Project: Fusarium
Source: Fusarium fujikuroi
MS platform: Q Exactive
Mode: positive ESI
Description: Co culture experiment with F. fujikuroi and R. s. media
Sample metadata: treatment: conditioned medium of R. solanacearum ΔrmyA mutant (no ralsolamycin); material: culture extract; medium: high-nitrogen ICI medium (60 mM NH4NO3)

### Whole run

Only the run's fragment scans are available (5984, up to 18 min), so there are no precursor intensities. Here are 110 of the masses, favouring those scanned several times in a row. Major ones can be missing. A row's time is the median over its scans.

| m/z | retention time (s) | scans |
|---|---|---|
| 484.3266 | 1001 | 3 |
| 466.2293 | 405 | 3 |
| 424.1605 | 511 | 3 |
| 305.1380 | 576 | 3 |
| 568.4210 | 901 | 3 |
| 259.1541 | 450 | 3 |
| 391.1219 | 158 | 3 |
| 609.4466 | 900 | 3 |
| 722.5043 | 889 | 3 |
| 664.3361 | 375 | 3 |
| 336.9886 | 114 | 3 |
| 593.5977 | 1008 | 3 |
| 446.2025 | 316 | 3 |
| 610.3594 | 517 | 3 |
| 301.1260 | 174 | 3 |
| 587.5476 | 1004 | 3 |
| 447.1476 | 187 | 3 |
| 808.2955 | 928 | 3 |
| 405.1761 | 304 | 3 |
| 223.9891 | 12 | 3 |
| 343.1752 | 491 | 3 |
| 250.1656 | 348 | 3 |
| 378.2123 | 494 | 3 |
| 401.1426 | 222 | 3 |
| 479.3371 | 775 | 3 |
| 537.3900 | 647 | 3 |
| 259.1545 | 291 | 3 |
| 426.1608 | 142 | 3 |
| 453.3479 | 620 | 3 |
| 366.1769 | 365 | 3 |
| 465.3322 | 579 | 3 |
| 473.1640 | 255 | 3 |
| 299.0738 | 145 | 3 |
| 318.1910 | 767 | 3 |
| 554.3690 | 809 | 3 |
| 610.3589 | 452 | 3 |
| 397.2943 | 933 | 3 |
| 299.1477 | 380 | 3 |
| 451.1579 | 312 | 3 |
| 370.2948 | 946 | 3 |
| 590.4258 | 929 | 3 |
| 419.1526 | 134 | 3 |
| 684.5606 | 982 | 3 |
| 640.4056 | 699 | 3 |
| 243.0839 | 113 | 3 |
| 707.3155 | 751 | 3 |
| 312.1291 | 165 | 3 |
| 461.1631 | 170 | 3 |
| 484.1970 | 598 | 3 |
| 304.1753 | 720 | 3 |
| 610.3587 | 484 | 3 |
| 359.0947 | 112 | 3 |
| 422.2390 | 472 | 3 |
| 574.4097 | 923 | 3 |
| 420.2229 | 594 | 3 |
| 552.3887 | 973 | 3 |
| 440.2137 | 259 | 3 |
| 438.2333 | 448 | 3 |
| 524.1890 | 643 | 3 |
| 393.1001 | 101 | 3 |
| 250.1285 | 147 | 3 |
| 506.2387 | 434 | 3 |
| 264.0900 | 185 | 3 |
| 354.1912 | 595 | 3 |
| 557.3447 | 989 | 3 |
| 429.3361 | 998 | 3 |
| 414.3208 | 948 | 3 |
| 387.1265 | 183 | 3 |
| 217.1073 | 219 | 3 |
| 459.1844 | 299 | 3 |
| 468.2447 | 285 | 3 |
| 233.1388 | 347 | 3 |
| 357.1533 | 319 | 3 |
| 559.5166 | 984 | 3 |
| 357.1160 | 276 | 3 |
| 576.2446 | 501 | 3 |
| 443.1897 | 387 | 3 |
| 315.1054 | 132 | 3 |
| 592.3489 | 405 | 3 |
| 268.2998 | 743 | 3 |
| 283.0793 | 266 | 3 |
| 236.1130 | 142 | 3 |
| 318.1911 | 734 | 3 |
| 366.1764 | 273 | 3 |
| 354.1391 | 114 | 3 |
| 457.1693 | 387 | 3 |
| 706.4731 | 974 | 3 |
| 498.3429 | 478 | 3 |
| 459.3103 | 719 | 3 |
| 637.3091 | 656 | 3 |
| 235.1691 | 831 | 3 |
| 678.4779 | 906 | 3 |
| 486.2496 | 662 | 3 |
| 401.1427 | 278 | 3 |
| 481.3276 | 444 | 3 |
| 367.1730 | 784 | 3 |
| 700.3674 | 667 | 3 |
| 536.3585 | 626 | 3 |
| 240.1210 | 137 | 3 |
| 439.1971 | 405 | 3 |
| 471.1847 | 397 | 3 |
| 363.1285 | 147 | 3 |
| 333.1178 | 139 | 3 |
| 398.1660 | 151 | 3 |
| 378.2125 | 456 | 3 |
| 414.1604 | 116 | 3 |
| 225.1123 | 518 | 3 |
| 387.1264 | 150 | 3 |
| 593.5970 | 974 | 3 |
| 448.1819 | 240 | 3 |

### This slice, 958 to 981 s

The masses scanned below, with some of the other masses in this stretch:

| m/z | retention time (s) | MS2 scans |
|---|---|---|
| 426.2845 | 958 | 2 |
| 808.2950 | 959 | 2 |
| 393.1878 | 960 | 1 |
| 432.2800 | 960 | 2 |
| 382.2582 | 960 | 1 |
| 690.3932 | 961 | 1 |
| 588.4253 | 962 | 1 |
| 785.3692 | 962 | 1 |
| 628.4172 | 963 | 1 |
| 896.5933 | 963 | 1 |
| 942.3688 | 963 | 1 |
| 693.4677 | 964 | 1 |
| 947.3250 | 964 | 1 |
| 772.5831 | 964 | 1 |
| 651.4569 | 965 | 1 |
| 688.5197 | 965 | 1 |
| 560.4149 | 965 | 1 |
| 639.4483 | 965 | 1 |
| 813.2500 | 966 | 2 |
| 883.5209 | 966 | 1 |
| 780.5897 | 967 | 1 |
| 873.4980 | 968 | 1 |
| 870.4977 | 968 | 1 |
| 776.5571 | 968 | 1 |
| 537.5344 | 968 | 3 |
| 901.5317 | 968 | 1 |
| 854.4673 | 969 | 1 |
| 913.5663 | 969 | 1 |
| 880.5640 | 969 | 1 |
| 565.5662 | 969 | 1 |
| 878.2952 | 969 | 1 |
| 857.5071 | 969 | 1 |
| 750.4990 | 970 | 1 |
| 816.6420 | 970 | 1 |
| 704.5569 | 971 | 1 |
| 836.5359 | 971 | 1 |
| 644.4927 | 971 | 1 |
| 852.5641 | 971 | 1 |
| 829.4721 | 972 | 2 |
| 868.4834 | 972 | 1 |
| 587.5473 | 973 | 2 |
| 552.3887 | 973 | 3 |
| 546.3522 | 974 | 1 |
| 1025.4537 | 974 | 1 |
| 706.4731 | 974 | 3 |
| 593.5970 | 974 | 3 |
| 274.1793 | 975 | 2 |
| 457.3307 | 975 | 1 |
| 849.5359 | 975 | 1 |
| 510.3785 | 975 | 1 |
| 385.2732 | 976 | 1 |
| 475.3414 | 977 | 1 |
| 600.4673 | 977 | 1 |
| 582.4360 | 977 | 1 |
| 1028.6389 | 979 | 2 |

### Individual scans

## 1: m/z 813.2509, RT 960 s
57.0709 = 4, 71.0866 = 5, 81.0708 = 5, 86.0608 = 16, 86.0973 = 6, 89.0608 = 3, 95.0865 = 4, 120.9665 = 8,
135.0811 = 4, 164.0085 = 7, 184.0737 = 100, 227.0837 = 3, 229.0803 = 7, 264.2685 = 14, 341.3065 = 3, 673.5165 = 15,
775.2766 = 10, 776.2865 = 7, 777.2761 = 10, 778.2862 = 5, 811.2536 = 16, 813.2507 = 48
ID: By mass alone: 86.0973 C5H12N+, 86.0608 C4H8NO+, 71.0866 C5H11+. No formula scored well. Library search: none.

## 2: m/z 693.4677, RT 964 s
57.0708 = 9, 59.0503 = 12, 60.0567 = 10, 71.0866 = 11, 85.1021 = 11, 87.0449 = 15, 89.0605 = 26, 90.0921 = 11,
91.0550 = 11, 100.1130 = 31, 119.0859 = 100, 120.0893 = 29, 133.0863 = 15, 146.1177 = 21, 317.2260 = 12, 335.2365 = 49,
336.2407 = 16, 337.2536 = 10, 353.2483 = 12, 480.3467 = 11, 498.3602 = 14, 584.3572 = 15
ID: By mass alone: 119.0859 C9H11+, 100.1130 C6H14N+, 91.0550 C7H7+, 90.0921 C4H12NO+, 89.0605 C4H9O2+, 87.0449 C4H7O2+, 85.1021 C6H13+, 71.0866 C5H11+, 59.0503 C3H7O+, 57.0708 C4H9+. No formula scored well. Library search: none.

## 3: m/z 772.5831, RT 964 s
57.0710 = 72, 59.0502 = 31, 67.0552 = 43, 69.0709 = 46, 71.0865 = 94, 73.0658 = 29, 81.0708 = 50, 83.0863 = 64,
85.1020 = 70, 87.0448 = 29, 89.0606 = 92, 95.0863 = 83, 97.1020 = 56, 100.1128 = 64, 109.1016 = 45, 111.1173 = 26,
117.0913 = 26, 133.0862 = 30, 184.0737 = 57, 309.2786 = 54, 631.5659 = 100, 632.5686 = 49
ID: Composition C43H83NO8P+; not identified further.
Peak assignments:
  m/z 57.0710 C4H9+
  m/z 59.0502 C3H7O+
  m/z 67.0552 C5H7+
  m/z 69.0709 C5H9+
  m/z 71.0865 C5H11+
  m/z 73.0658 C4H9O+
  m/z 81.0708 C6H9+
  m/z 83.0863 C6H11+
  m/z 85.1020 C6H13+
  m/z 87.0448 C4H7O2+
  m/z 95.0863 C7H11+
  m/z 97.1020 C7H13+
  m/z 100.1128 C6H14N+
  m/z 109.1016 C8H13+
  m/z 111.1173 C8H15+
  m/z 117.0913 C6H13O2+
  m/z 184.0737 C5H15NO4P+
  m/z 309.2786 C20H37O2+
  m/z 631.5659 C41H75O4+

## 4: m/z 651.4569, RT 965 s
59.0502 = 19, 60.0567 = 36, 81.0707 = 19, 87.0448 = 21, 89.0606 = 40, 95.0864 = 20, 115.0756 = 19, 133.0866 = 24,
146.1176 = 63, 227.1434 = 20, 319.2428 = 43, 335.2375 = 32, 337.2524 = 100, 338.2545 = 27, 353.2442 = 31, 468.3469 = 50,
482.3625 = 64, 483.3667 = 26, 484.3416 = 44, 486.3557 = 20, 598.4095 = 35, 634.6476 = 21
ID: C36H63N2O8+; most likely C36H59NO8 as [M+NH4]+. No structure assigned. Class: Steroids and steroid derivatives.
Peak assignments:
  m/z 59.0502 C3H7O+
  m/z 81.0707 C6H9+
  m/z 87.0448 C4H7O2+
  m/z 95.0864 C7H11+
  m/z 115.0756 C6H11O2+
  m/z 146.1176 C7H16NO2+
  m/z 227.1434 C16H19O+
  m/z 319.2428 C24H31+
  m/z 335.2375 C24H31O+
  m/z 337.2524 C24H33O+
  m/z 353.2442 C19H33N2O4+
  m/z 468.3469 C27H48O6+•
  m/z 482.3625 C28H50O6+•
  m/z 484.3416 C27H48O7+•
  m/z 598.4095 C36H56NO6+

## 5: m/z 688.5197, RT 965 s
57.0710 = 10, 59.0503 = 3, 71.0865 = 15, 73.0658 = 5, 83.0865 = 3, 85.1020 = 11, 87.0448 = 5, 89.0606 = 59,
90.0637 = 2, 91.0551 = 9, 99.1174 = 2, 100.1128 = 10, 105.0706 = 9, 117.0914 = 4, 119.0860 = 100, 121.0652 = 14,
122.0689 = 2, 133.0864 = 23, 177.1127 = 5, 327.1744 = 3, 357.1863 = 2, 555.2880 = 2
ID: C34H74NO12+; most likely C34H70O12 as [M+NH4]+. No structure assigned. Class: Organooxygen compounds.
Chance of each structure for C34H70O12 [M+NH4]+:
  0.38 CCCCCCCCCCCCOCCOCCOCCOCCOCCOCCOCCOCCOCCOCCOCCO
  0.15 CCCCCCCOCCOCCOCCOCCOCCOCCOCCOCCOCCOCCOCCOCCCCC
  0.04 CCCCCCOCCOCCOCCOCCOCCOCCOCCOCCOCCOCCOCCOCCCCCC
  0.04 CCCCCCCCOCCOCCOCCOCCOCCOCCOCCOCCOCCOCCOCCOCCCC
  0.39 not listed
Peak assignments:
  m/z 57.0710 C4H9+
  m/z 71.0865 C5H11+
  m/z 73.0658 C4H9O+
  m/z 85.1020 C6H13+
  m/z 87.0448 C4H7O2+
  m/z 89.0606 C4H9O2+
  m/z 91.0551 C7H7+
  m/z 105.0706 C8H9+
  m/z 117.0914 C6H13O2+
  m/z 119.0860 C9H11+
  m/z 121.0652 C8H9O+
  m/z 133.0864 C6H13O3+
  m/z 177.1127 C8H17O4+

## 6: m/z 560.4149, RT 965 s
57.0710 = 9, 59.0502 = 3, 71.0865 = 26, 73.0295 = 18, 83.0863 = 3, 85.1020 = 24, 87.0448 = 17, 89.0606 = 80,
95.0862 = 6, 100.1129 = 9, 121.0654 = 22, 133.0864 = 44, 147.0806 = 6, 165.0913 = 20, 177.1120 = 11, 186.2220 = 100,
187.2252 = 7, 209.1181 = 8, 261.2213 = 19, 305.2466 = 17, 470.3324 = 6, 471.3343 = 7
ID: Ion formula probably C30H58NO8+.
Peak assignments:
  m/z 57.0710 C4H9+
  m/z 71.0865 C5H11+
  m/z 73.0295 C3H5O2+
  m/z 85.1020 C6H13+
  m/z 87.0448 C4H7O2+
  m/z 95.0862 C7H11+
  m/z 121.0654 C8H9O+
  m/z 147.0806 C10H11O+
  m/z 165.0913 C10H13O2+
  m/z 186.2220 C12H28N+
  m/z 209.1181 C12H17O3+
  m/z 261.2213 C18H29O+
  m/z 471.3343 C26H47O7+

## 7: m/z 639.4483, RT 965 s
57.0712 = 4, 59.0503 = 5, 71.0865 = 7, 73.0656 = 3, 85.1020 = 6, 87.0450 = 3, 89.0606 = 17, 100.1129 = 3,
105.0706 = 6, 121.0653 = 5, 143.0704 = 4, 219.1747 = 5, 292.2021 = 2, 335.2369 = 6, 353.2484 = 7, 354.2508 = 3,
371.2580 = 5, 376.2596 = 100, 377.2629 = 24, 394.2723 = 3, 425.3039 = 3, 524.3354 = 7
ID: By mass alone: 105.0706 C8H9+, 89.0606 C4H9O2+, 85.1020 C6H13+, 71.0865 C5H11+. No formula scored well. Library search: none.

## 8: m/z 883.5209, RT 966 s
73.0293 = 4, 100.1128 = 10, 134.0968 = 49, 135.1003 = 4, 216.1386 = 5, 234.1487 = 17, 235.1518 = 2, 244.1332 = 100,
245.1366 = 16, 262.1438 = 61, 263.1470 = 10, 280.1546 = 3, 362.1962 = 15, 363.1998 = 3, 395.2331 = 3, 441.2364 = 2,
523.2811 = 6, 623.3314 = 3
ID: By mass alone: 134.0968 C9H12N+, 100.1128 C6H14N+. No formula scored well. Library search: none.

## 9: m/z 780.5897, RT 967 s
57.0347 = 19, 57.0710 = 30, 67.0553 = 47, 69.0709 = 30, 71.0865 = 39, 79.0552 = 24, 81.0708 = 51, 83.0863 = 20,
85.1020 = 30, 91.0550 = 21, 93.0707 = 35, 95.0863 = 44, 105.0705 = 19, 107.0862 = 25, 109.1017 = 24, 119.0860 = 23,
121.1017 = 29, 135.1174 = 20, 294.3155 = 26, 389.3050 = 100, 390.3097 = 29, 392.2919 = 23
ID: Composition C45H83NO7P+; not identified further. Class: Glycerophospholipids.
Peak assignments:
  m/z 57.0347 C3H5O+
  m/z 57.0710 C4H9+
  m/z 67.0553 C5H7+
  m/z 69.0709 C5H9+
  m/z 71.0865 C5H11+
  m/z 79.0552 C6H7+
  m/z 81.0708 C6H9+
  m/z 83.0863 C6H11+
  m/z 85.1020 C6H13+
  m/z 91.0550 C7H7+
  m/z 93.0707 C7H9+
  m/z 95.0863 C7H11+
  m/z 105.0705 C8H9+
  m/z 107.0862 C8H11+
  m/z 109.1017 C8H13+
  m/z 119.0860 C9H11+
  m/z 121.1017 C9H13+
  m/z 135.1174 C10H15+
  m/z 294.3155 C20H40N+
  m/z 389.3050 C25H41O3+
  m/z 392.2919 C20H43NO4P+

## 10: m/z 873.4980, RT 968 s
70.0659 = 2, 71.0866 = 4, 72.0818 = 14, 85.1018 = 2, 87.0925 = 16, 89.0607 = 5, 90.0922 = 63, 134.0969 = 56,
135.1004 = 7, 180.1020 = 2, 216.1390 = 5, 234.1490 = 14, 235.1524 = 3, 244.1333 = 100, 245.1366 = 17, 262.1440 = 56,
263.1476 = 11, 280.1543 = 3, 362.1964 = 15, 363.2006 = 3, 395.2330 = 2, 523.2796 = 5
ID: By mass alone: 134.0969 C9H12N+, 90.0922 C4H12NO+, 87.0925 C4H11N2+, 72.0818 C4H10N+. No formula scored well. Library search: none.

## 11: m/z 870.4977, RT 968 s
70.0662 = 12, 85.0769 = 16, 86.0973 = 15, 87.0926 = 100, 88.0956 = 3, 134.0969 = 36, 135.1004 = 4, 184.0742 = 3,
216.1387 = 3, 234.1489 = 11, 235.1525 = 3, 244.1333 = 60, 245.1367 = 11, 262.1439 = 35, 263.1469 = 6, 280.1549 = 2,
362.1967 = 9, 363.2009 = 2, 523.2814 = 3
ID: By mass alone: 134.0969 C9H12N+, 87.0926 C4H11N2+, 86.0973 C5H12N+, 85.0769 C4H9N2+, 70.0662 C4H8N+. No formula scored well. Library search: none.

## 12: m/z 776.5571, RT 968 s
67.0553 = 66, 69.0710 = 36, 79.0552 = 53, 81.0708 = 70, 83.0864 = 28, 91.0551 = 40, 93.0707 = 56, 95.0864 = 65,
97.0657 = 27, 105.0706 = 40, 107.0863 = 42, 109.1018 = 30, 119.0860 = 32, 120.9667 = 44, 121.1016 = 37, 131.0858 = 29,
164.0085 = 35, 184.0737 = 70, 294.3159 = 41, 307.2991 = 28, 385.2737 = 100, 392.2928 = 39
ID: Composition C45H79NO7P+; not identified further. Class: Glycerophospholipids.
Peak assignments:
  m/z 67.0553 C5H7+
  m/z 69.0710 C5H9+
  m/z 79.0552 C6H7+
  m/z 81.0708 C6H9+
  m/z 83.0864 C6H11+
  m/z 91.0551 C7H7+
  m/z 93.0707 C7H9+
  m/z 95.0864 C7H11+
  m/z 97.0657 C6H9O+
  m/z 105.0706 C8H9+
  m/z 107.0863 C8H11+
  m/z 109.1018 C8H13+
  m/z 119.0860 C9H11+
  m/z 121.1016 C9H13+
  m/z 131.0858 C10H11+
  m/z 184.0737 C5H15NO4P+
  m/z 294.3159 C20H40N+
  m/z 307.2991 C21H39O+
  m/z 392.2928 C20H43NO4P+

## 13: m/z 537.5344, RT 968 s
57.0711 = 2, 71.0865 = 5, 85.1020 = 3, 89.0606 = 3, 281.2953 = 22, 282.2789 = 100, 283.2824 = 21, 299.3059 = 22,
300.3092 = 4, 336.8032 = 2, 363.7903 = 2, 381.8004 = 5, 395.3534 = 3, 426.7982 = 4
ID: Tentatively N-[2-(hexadecanoylamino)ethyl]hexadecanamide, CCCCCCCCCCCCCCCC(=O)NCCNC(=O)CCCCCCCCCCCCCCC or a related isomer (C34H68N2O2, [M+H]+).
Peak assignments:
  m/z 71.0865 C5H11+
  m/z 281.2953 C18H37N2+
  m/z 282.2789 C18H36NO+
  m/z 299.3059 C18H39N2O+

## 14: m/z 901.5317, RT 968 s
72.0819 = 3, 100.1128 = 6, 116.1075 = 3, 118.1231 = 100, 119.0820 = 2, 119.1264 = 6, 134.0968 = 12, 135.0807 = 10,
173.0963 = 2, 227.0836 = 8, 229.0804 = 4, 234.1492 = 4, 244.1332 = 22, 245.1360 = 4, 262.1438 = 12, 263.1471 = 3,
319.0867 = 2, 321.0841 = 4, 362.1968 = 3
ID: By mass alone: 134.0968 C9H12N+, 118.1231 C6H16NO+, 100.1128 C6H14N+. No formula scored well. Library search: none.

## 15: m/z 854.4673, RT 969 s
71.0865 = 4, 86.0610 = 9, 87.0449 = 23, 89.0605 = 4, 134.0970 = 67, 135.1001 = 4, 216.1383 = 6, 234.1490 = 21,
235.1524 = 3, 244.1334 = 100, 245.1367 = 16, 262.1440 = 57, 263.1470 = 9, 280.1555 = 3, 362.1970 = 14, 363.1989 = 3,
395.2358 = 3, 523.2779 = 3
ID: By mass alone: 134.0970 C9H12N+, 87.0449 C4H7O2+, 86.0610 C4H8NO+. No formula scored well. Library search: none.

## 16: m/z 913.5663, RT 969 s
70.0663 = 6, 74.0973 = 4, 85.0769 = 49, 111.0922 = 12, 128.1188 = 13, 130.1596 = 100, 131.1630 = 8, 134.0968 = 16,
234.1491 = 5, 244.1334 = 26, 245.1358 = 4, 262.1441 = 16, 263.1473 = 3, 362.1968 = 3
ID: By mass alone: 134.0968 C9H12N+, 130.1596 C8H20N+, 111.0922 C6H11N2+, 85.0769 C4H9N2+, 70.0663 C4H8N+. No formula scored well. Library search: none.

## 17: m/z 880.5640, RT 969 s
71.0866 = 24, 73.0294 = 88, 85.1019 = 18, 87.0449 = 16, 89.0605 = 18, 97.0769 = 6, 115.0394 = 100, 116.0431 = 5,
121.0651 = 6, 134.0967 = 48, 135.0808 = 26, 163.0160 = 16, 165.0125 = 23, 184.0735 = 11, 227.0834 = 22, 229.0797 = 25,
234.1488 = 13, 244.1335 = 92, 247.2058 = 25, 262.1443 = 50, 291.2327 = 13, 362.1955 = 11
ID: By mass alone: 134.0967 C9H12N+, 115.0394 C5H7O3+, 97.0769 C5H9N2+, 89.0605 C4H9O2+, 87.0449 C4H7O2+, 85.1019 C6H13+, 73.0294 C3H5O2+, 71.0866 C5H11+. No formula scored well. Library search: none.

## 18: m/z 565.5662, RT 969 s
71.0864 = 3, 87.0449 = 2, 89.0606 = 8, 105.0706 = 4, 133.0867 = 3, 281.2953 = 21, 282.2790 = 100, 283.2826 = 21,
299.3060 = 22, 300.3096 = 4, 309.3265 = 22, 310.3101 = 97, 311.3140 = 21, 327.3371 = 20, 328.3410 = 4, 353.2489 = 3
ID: Likely N-[2-(hexadecanoylamino)ethyl]octadecanamide, CCCCCCCCCCCCCCCCCC(=O)NCCNC(=O)CCCCCCCCCCCCCCC or a close isomer (C36H72N2O2, [M+H]+). Class: Fatty Acyls.
Peak assignments:
  m/z 281.2953 C18H37N2+
  m/z 282.2790 C18H36NO+
  m/z 299.3060 C18H39N2O+
  m/z 309.3265 C20H41N2+
  m/z 310.3101 C20H40NO+
  m/z 327.3371 C20H43N2O+

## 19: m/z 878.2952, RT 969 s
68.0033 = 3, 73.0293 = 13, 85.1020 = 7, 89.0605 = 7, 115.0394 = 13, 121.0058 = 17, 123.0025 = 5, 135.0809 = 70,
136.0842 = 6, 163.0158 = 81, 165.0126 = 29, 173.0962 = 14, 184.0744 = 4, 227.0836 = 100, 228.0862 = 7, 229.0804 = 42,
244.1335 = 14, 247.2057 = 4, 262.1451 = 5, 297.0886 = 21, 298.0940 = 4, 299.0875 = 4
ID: By mass alone: 115.0394 C5H7O3+, 89.0605 C4H9O2+, 85.1020 C6H13+, 73.0293 C3H5O2+. No formula scored well. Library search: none.

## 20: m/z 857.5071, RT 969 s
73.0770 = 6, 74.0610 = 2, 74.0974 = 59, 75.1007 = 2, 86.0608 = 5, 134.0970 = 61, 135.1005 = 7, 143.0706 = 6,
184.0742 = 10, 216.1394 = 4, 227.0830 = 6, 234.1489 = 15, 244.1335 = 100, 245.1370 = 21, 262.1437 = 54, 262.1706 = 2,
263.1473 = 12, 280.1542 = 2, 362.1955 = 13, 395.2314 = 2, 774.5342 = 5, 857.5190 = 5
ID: By mass alone: 134.0970 C9H12N+, 86.0608 C4H8NO+, 74.0974 C4H12N+, 73.0770 C3H9N2+. No formula scored well. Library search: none.

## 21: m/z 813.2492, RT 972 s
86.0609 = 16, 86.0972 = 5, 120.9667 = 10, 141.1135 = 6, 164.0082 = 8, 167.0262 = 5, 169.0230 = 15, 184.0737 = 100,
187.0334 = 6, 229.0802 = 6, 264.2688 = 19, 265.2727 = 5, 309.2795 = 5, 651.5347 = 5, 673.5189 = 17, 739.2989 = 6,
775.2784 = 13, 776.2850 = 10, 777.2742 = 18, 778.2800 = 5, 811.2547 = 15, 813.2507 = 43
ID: Losses from the precursor: HCl to 777.2742. By mass alone: 141.1135 C6H13N4+, 86.0609 C4H8NO+. No formula scored well. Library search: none.

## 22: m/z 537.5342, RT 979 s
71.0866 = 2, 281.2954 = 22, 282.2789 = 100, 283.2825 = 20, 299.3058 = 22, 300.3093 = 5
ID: Tentatively N-[2-(hexadecanoylamino)ethyl]hexadecanamide, CCCCCCCCCCCCCCCC(=O)NCCNC(=O)CCCCCCCCCCCCCCC or a related isomer (C34H68N2O2, [M+H]+). Class: Fatty Acyls.
Peak assignments:
  m/z 281.2954 C18H37N2+
  m/z 282.2789 C18H36NO+
  m/z 299.3058 C18H39N2O+

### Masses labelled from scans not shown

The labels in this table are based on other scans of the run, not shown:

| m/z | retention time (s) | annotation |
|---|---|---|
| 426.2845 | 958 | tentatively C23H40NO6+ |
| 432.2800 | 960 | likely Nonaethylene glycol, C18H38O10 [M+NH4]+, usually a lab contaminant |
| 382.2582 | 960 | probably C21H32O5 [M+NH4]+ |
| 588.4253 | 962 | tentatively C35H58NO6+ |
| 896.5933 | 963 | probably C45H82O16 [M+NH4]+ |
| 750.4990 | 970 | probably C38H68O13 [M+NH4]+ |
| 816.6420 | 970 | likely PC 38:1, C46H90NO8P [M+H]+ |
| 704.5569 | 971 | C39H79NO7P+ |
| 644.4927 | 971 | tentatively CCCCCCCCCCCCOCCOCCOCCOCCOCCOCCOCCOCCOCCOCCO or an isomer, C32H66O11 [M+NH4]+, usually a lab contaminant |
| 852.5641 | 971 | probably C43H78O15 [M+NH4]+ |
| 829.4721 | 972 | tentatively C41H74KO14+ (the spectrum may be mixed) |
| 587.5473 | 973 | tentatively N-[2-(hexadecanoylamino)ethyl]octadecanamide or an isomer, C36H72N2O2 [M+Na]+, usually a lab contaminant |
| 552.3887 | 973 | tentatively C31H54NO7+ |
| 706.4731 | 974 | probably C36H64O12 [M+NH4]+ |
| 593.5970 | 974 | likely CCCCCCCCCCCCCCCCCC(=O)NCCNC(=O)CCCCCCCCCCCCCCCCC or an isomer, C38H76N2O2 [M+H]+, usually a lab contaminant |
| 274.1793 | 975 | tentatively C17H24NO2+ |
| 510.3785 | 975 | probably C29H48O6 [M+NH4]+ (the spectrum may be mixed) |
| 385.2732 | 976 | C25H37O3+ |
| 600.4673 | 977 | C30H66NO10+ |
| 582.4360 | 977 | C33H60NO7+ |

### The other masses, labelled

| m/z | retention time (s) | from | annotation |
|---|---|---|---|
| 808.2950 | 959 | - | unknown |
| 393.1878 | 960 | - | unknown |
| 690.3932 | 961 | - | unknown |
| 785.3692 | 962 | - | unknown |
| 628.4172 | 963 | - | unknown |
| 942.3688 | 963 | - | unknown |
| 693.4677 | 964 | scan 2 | unknown |
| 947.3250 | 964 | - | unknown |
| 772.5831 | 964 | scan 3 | C43H83NO8P+ |
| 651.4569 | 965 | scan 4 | probably C36H59NO8 [M+NH4]+ |
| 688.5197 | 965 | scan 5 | probably C34H70O12 [M+NH4]+ |
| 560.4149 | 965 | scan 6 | tentatively C30H58NO8+ |
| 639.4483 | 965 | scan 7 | unknown |
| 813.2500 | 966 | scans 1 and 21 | unknown |
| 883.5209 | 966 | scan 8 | unknown |
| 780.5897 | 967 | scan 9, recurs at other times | C45H83NO7P+ (perhaps background, or a peak's tail) |
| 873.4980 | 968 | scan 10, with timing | probably [M+K]+ of the molecule that gives 852.5641 (C43H78O15) |
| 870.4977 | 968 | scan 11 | unknown |
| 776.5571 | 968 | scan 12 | C45H79NO7P+ |
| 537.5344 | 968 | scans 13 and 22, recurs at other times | tentatively N-[2-(hexadecanoylamino)ethyl]hexadecanamide or an isomer, C34H68N2O2 [M+H]+, usually a lab contaminant (perhaps background, or a peak's tail) |
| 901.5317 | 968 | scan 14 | unknown |
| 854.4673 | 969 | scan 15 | unknown |
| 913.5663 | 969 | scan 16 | unknown |
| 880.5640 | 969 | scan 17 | unknown |
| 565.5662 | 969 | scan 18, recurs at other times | likely N-[2-(hexadecanoylamino)ethyl]octadecanamide or an isomer, C36H72N2O2 [M+H]+, usually a lab contaminant (perhaps background, or a peak's tail) |
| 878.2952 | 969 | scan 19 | unknown |
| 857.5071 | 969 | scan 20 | unknown |
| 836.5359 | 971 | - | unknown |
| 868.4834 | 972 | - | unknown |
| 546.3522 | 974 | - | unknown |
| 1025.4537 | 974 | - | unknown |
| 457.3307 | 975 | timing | probably [M+H-2H2O]+ of the molecule that gives 510.3785 (C29H48O6) |
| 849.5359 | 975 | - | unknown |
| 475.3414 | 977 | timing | probably [M+H-H2O]+ of the molecule that gives 510.3785 (C29H48O6) |
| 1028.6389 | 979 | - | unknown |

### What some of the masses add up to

- At 971 s, 2 masses probably come from one molecule, C43H78O15: 852.5641 [M+NH4]+ and 873.4980 [M+K]+.
- At 975 s, 3 masses probably come from one molecule, C29H48O6: 510.3785 [M+NH4]+, 475.3414 [M+H-H2O]+ and 457.3307 [M+H-2H2O]+.